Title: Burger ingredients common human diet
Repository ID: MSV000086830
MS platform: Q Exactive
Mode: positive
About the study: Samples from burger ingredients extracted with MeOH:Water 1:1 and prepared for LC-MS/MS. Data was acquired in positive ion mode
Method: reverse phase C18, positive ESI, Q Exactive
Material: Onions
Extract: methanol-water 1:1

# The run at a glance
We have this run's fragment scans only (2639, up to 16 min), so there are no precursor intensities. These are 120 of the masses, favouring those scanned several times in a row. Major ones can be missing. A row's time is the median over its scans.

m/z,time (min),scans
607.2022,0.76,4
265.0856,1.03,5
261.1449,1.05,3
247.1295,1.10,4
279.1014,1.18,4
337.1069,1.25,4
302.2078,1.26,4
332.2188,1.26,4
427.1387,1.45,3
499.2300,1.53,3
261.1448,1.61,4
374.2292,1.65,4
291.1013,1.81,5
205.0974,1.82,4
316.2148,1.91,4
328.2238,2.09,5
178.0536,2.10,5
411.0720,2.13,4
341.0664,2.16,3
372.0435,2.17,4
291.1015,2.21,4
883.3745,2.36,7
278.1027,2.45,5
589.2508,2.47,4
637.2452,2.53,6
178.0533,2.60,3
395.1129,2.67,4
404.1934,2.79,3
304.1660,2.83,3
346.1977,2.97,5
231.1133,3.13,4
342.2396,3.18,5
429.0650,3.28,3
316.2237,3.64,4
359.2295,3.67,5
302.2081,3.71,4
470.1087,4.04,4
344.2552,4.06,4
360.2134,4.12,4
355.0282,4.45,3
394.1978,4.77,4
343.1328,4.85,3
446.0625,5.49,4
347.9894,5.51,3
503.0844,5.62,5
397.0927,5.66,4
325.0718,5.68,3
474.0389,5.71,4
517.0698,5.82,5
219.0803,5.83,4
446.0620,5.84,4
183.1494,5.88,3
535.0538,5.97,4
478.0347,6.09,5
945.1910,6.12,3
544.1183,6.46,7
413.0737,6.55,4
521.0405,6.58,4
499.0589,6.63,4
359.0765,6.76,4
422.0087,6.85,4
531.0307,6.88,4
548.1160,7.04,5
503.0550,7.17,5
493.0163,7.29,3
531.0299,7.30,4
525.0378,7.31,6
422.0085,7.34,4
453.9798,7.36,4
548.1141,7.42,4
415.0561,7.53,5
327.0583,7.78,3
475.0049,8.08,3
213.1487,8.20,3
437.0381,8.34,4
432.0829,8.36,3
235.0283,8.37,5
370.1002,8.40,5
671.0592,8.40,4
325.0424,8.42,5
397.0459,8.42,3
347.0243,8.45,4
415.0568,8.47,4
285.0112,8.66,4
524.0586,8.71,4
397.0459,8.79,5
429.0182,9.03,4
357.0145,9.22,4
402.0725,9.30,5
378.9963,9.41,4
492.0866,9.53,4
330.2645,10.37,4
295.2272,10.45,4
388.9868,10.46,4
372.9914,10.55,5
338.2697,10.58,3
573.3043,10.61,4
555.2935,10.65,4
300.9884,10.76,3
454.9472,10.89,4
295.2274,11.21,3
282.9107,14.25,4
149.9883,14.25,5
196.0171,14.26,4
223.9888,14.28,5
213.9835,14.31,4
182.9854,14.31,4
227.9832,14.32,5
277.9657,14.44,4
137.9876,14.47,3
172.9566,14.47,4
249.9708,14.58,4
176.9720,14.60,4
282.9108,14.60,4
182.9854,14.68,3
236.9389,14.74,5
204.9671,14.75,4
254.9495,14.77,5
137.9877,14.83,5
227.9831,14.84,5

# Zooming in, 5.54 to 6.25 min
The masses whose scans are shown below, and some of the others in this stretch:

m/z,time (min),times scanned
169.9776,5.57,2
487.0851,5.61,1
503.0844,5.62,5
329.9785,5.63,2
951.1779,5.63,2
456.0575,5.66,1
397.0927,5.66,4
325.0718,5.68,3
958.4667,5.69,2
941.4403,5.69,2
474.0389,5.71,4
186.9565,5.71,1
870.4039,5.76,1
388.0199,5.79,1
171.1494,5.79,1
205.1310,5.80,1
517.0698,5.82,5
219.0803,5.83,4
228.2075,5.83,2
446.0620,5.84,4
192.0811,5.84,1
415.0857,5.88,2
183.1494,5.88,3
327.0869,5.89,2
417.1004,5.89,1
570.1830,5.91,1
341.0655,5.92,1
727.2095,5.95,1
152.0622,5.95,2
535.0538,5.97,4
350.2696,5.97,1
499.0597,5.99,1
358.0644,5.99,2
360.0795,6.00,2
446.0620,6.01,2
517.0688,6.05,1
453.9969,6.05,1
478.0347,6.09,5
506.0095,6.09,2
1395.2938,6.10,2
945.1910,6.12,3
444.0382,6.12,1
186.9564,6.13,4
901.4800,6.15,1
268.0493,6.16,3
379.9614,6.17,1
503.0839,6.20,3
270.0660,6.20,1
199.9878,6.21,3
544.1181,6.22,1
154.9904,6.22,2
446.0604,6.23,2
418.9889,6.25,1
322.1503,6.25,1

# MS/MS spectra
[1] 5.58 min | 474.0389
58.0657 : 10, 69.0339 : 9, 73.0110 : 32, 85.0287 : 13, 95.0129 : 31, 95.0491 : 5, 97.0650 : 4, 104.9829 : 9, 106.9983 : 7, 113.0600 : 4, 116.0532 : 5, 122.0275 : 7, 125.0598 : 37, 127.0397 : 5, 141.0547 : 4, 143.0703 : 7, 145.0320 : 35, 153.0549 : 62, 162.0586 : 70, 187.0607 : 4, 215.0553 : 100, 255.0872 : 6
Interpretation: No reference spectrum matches. Formula: undetermined. Fragments with one fitting formula: 153.0549 C8H9O3+, 143.0703 C7H11O3+, 125.0598 C7H9O2+, 95.0491 C6H7O+, 95.0129 C5H3O2+, 85.0287 C4H5O2+, 69.0339 C4H5O+, 58.0657 C3H8N+.

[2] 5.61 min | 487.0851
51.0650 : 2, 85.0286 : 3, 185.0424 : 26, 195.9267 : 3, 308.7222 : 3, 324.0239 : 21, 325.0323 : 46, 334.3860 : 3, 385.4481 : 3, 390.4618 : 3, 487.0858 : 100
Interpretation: Tentatively Hyperoside, O=c1c(OC2OC(CO)C(O)C(O)C2O)c(-c2ccc(O)c(O)c2)oc2cc(O)cc(O)c12 or a related isomer (C21H20O12, [M+Na]+).
Fragment ions:
  85.0286: C4H5O2+
  185.0424: C6H10NaO5+
  324.0239: C15H9NaO7+•
  325.0323: C15H10NaO7+
  487.0858: C21H20NaO12+ precursor

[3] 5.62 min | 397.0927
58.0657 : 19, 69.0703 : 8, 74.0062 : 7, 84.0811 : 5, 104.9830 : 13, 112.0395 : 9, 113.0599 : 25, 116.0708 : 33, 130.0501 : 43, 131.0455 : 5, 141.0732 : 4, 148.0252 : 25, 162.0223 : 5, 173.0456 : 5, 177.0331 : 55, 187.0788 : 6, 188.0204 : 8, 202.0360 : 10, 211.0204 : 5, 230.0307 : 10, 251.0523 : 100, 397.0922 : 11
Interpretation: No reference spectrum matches. Formula: undetermined. Fragments with one fitting formula: 130.0501 C5H8NO3+, 116.0708 C5H10NO2+, 113.0599 C6H9O2+, 112.0395 C5H6NO2+, 69.0703 C5H9+, 58.0657 C3H8N+.

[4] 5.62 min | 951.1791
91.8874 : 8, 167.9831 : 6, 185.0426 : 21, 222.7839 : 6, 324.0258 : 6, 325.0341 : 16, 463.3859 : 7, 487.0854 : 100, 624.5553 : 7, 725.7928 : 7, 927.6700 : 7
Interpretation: Comes out with scan 2, and the two masses fit one molecule, C21H20O12, as [M+Na]+ there and [2M+Na]+ here. That would make the ion C42H40NaO24+.
Fragment ions:
  185.0426: C6H10NaO5+
  325.0341: C17H9O7+
  487.0854: C21H20NaO12+

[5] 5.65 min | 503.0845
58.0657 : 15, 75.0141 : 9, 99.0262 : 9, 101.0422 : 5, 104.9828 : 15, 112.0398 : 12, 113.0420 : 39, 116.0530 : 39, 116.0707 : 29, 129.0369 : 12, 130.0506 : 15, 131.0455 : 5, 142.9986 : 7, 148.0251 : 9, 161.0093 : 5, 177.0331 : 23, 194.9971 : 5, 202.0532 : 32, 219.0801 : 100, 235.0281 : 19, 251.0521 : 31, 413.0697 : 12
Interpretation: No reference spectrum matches. Formula: undetermined. Fragments with one fitting formula: 116.0707 C5H10NO2+, 112.0398 C5H6NO2+.

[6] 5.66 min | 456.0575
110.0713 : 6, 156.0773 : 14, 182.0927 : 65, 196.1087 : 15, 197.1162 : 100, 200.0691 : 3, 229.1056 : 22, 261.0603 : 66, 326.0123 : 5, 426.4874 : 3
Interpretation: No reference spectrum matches. Ranked ion formulas (unconfirmed): C13H20N3O11P2+, score 0.28. Fragments with one fitting formula: 156.0773 C6H10N3O2+, 110.0713 C5H8N3+.

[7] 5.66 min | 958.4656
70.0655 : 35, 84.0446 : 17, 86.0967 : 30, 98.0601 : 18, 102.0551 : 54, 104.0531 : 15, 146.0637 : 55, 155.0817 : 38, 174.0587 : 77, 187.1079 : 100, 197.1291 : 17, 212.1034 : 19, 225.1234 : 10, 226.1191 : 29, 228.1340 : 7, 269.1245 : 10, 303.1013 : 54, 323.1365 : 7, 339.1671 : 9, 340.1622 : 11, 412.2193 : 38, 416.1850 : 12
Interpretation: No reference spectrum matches. Formula: undetermined. Fragments with one fitting formula: 155.0817 C7H11N2O2+, 102.0551 C4H8NO2+, 98.0601 C5H8NO+, 86.0967 C5H12N+, 84.0446 C4H6NO+, 70.0655 C4H8N+. Often a marker: 86.0967 (leucine or isoleucine immonium), 84.0446 (glutamate or glutamine fragment), 70.0655 (proline immonium); isomers are possible.

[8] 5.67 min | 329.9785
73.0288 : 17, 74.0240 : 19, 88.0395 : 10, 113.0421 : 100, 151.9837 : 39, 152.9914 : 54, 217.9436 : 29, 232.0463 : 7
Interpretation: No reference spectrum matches. Formula: undetermined. Fragments with one fitting formula: 88.0395 C3H6NO2+, 74.0240 C2H4NO2+, 73.0288 C3H5O2+.

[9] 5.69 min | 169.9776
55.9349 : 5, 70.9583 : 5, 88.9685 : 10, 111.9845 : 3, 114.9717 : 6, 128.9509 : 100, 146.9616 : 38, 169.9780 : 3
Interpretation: Likely inorganic or metal-containing ion.

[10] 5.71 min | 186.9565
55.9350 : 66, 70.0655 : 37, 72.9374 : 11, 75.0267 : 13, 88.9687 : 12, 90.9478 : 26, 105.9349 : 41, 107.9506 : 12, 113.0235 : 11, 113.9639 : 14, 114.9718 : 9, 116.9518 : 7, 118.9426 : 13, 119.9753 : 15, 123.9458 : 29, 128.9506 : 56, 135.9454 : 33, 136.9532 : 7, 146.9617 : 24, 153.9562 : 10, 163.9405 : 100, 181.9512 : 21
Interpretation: Likely inorganic or metal-containing ion.

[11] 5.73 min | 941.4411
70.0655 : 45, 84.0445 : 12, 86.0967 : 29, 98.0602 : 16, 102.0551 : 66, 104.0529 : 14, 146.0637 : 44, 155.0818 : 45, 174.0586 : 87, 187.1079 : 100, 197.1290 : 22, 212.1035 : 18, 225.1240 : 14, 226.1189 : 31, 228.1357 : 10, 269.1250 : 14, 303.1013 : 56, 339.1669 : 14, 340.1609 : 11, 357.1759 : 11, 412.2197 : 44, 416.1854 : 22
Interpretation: Ion formula probably C40H65N10O14S+.
Fragment ions:
  70.0655: C4H8N+
  84.0445: C4H6NO+
  86.0967: C5H12N+
  98.0602: C5H8NO+
  102.0551: C4H8NO2+
  104.0529: C4H10NS+
  146.0637: C6H12NOS+
  155.0818: C7H11N2O2+
  174.0586: C7H12NO2S+
  187.1079: C8H15N2O3+
  340.1609: C13H26NO9+

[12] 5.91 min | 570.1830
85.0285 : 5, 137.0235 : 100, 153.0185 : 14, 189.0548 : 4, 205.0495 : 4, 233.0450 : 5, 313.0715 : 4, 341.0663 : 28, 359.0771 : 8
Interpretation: Likely formula C25H28O14 ([M+NH4]+, ion C25H32NO14+).
Fragment ions:
  85.0285: C4H5O2+
  137.0235: C7H5O3+
  153.0185: C7H5O4+
  205.0495: C11H9O4+
  233.0450: C12H9O5+
  359.0771: C18H15O8+

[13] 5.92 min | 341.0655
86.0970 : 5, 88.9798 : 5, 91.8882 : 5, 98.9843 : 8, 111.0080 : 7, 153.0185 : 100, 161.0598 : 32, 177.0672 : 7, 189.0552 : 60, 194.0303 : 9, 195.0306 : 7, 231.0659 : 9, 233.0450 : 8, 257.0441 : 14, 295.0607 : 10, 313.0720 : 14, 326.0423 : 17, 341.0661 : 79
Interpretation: The ion is C18H13O7+.
Fragment ions:
  111.0080: C5H3O3+
  153.0185: C7H5O4+
  161.0598: C10H9O2+
  189.0552: C11H9O3+
  233.0450: C12H9O5+
  257.0441: C14H9O5+ (loss of C4H4O2)
  295.0607: C17H11O5+ (loss of CH2O2)
  313.0720: C17H13O6+ (loss of CO)
  326.0423: C17H10O7+•
  341.0661: C18H13O7+ precursor

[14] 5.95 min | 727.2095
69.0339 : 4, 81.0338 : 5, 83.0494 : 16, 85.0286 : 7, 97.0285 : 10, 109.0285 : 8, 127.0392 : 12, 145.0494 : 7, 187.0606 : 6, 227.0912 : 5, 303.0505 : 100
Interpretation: The ion is C32H39O19+. Likely class: Flavonoids.
Fragment ions:
  81.0338: C5H5O+
  83.0494: C5H7O+
  85.0286: C4H5O2+
  97.0285: C5H5O2+
  109.0285: C6H5O2+
  127.0392: C6H7O3+
  145.0494: C6H9O4+
  187.0606: C8H11O5+
  227.0912: C11H15O5+
  303.0505: C15H11O7+

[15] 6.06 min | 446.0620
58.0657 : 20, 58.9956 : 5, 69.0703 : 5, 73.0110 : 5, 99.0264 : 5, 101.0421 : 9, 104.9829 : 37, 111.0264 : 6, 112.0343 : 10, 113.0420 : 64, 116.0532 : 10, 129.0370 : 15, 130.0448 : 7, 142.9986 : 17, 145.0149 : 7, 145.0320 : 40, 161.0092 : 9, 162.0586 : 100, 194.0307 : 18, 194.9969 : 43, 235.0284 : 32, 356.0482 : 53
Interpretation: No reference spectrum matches. Formula: undetermined. Fragments with one fitting formula: 69.0703 C5H9+, 58.0657 C3H8N+.

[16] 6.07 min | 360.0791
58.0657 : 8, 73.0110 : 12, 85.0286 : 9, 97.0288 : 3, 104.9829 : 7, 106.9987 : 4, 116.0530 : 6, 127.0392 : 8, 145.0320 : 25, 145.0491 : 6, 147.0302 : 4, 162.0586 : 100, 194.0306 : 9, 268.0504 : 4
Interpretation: Ion formula probably C18H15O8+. The selected precursor is its M+1 isotope peak.

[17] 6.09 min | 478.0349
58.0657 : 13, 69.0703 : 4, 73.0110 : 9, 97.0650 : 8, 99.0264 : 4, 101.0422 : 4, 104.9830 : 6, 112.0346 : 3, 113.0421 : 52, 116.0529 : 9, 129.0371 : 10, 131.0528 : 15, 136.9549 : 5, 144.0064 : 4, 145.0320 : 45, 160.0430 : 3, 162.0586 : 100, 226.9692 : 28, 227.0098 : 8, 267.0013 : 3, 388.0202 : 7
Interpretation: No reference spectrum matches. Formula: undetermined. Fragments with one fitting formula: 97.0650 C6H9O+, 58.0657 C3H8N+.

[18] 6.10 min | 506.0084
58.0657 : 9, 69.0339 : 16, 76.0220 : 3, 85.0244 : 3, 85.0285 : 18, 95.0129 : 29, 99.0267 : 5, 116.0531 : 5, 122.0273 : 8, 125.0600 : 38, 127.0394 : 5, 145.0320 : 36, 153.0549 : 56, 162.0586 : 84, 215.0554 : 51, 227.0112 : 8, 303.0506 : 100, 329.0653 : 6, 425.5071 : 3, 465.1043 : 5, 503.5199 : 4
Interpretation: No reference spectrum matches. Formula: undetermined. Fragments with one fitting formula: 153.0549 C8H9O3+, 127.0394 C6H7O3+, 125.0600 C7H9O2+, 95.0129 C5H3O2+, 85.0285 C4H5O2+, 69.0339 C4H5O+, 58.0657 C3H8N+.

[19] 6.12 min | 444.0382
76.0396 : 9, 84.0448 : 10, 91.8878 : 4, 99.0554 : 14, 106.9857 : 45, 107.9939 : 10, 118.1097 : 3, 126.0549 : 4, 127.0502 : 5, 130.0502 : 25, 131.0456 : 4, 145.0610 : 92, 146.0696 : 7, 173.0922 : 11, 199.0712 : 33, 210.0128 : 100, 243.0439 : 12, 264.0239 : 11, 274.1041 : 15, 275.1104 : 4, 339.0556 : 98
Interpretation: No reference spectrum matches. Ranked ion formulas (unconfirmed): C12H18N3O11S2+, score 0.21. Fragments with one fitting formula: 173.0922 C7H13N2O3+, 145.0610 C5H9N2O3+, 130.0502 C5H8NO3+, 99.0554 C4H7N2O+, 84.0448 C4H6NO+, 76.0396 C2H6NO2+.

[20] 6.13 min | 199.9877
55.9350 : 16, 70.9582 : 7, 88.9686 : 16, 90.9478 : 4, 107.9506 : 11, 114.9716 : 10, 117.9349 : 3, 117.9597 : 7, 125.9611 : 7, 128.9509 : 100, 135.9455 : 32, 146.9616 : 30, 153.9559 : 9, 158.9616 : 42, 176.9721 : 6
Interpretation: Likely inorganic or metal-containing ion.

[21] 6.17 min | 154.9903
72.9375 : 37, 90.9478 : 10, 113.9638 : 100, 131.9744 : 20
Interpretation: Likely inorganic or metal-containing ion.

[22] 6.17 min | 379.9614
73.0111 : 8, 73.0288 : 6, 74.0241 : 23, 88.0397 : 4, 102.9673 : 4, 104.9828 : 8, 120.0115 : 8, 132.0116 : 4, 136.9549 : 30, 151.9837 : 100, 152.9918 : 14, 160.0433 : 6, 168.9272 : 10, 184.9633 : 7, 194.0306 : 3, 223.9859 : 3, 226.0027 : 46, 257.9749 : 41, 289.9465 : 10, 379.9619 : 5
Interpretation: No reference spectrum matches. Formula: undetermined. Fragments with one fitting formula: 74.0241 C2H4NO2+, 73.0288 C3H5O2+.

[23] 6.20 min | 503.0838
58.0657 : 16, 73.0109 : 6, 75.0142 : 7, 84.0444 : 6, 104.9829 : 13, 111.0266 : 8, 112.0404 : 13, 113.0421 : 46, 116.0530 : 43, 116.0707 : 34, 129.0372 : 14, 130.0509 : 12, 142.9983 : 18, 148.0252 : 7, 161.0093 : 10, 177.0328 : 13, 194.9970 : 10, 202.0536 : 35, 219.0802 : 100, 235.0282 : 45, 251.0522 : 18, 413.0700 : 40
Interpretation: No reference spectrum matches. Formula: undetermined. Fragments with one fitting formula: 116.0707 C5H10NO2+, 84.0444 C4H6NO+, 58.0657 C3H8N+.

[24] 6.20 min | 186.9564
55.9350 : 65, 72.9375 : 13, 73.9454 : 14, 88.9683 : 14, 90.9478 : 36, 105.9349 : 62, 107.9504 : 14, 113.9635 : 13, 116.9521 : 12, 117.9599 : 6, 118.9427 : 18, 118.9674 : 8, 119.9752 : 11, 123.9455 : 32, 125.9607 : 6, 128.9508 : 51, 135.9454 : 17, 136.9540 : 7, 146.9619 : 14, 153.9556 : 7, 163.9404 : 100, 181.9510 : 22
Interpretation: Likely inorganic or metal-containing ion.

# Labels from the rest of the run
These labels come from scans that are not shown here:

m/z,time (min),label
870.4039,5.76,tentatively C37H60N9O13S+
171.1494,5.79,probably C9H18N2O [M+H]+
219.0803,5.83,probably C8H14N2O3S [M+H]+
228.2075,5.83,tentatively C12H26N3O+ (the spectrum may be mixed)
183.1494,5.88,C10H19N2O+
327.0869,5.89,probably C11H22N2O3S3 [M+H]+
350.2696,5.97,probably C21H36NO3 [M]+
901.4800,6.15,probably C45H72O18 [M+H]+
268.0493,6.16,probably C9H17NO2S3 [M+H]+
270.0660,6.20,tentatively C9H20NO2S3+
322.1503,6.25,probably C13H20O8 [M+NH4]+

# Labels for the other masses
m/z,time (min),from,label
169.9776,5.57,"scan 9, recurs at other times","probably an inorganic or metal-containing ion (perhaps background, or a peak's tail)"
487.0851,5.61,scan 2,"tentatively Hyperoside or an isomer, C21H20O12 [M+Na]+"
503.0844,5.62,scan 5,not assigned
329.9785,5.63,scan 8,not assigned
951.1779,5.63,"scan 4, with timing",probably [2M+Na]+ of the molecule that gives 487.0851 (tentatively Hyperoside or an isomer)
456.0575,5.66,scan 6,not assigned
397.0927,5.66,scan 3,not assigned
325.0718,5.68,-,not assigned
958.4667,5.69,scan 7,not assigned
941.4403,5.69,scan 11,tentatively C40H65N10O14S+
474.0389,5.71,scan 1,not assigned
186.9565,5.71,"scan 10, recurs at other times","probably an inorganic or metal-containing ion (perhaps background, or a peak's tail)"
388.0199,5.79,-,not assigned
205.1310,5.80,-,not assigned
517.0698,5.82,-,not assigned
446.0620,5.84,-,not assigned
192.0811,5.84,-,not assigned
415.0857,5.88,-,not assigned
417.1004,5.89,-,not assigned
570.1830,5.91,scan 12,probably C25H28O14 [M+NH4]+
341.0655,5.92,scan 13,C18H13O7+
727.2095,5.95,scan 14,C32H39O19+
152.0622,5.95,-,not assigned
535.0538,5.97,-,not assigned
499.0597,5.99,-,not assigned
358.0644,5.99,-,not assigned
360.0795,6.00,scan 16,perhaps an isotope peak of C18H15O8+
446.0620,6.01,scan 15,not assigned
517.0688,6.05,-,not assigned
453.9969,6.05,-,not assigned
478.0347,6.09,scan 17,not assigned
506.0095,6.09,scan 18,not assigned
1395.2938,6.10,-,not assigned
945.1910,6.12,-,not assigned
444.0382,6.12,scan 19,not assigned
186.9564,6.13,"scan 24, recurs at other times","probably an inorganic or metal-containing ion (perhaps background, or a peak's tail)"
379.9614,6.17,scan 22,not assigned
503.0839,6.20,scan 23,not assigned
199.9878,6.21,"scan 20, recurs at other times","probably an inorganic or metal-containing ion (perhaps background, or a peak's tail)"
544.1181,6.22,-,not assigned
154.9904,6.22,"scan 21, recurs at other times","probably an inorganic or metal-containing ion (perhaps background, or a peak's tail)"
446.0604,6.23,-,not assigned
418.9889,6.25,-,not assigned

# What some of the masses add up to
- At 5.61 min, 2 masses probably come from one molecule, tentatively Hyperoside or an isomer (C21H20O12): 487.0851 [M+Na]+ and 951.1779 [2M+Na]+.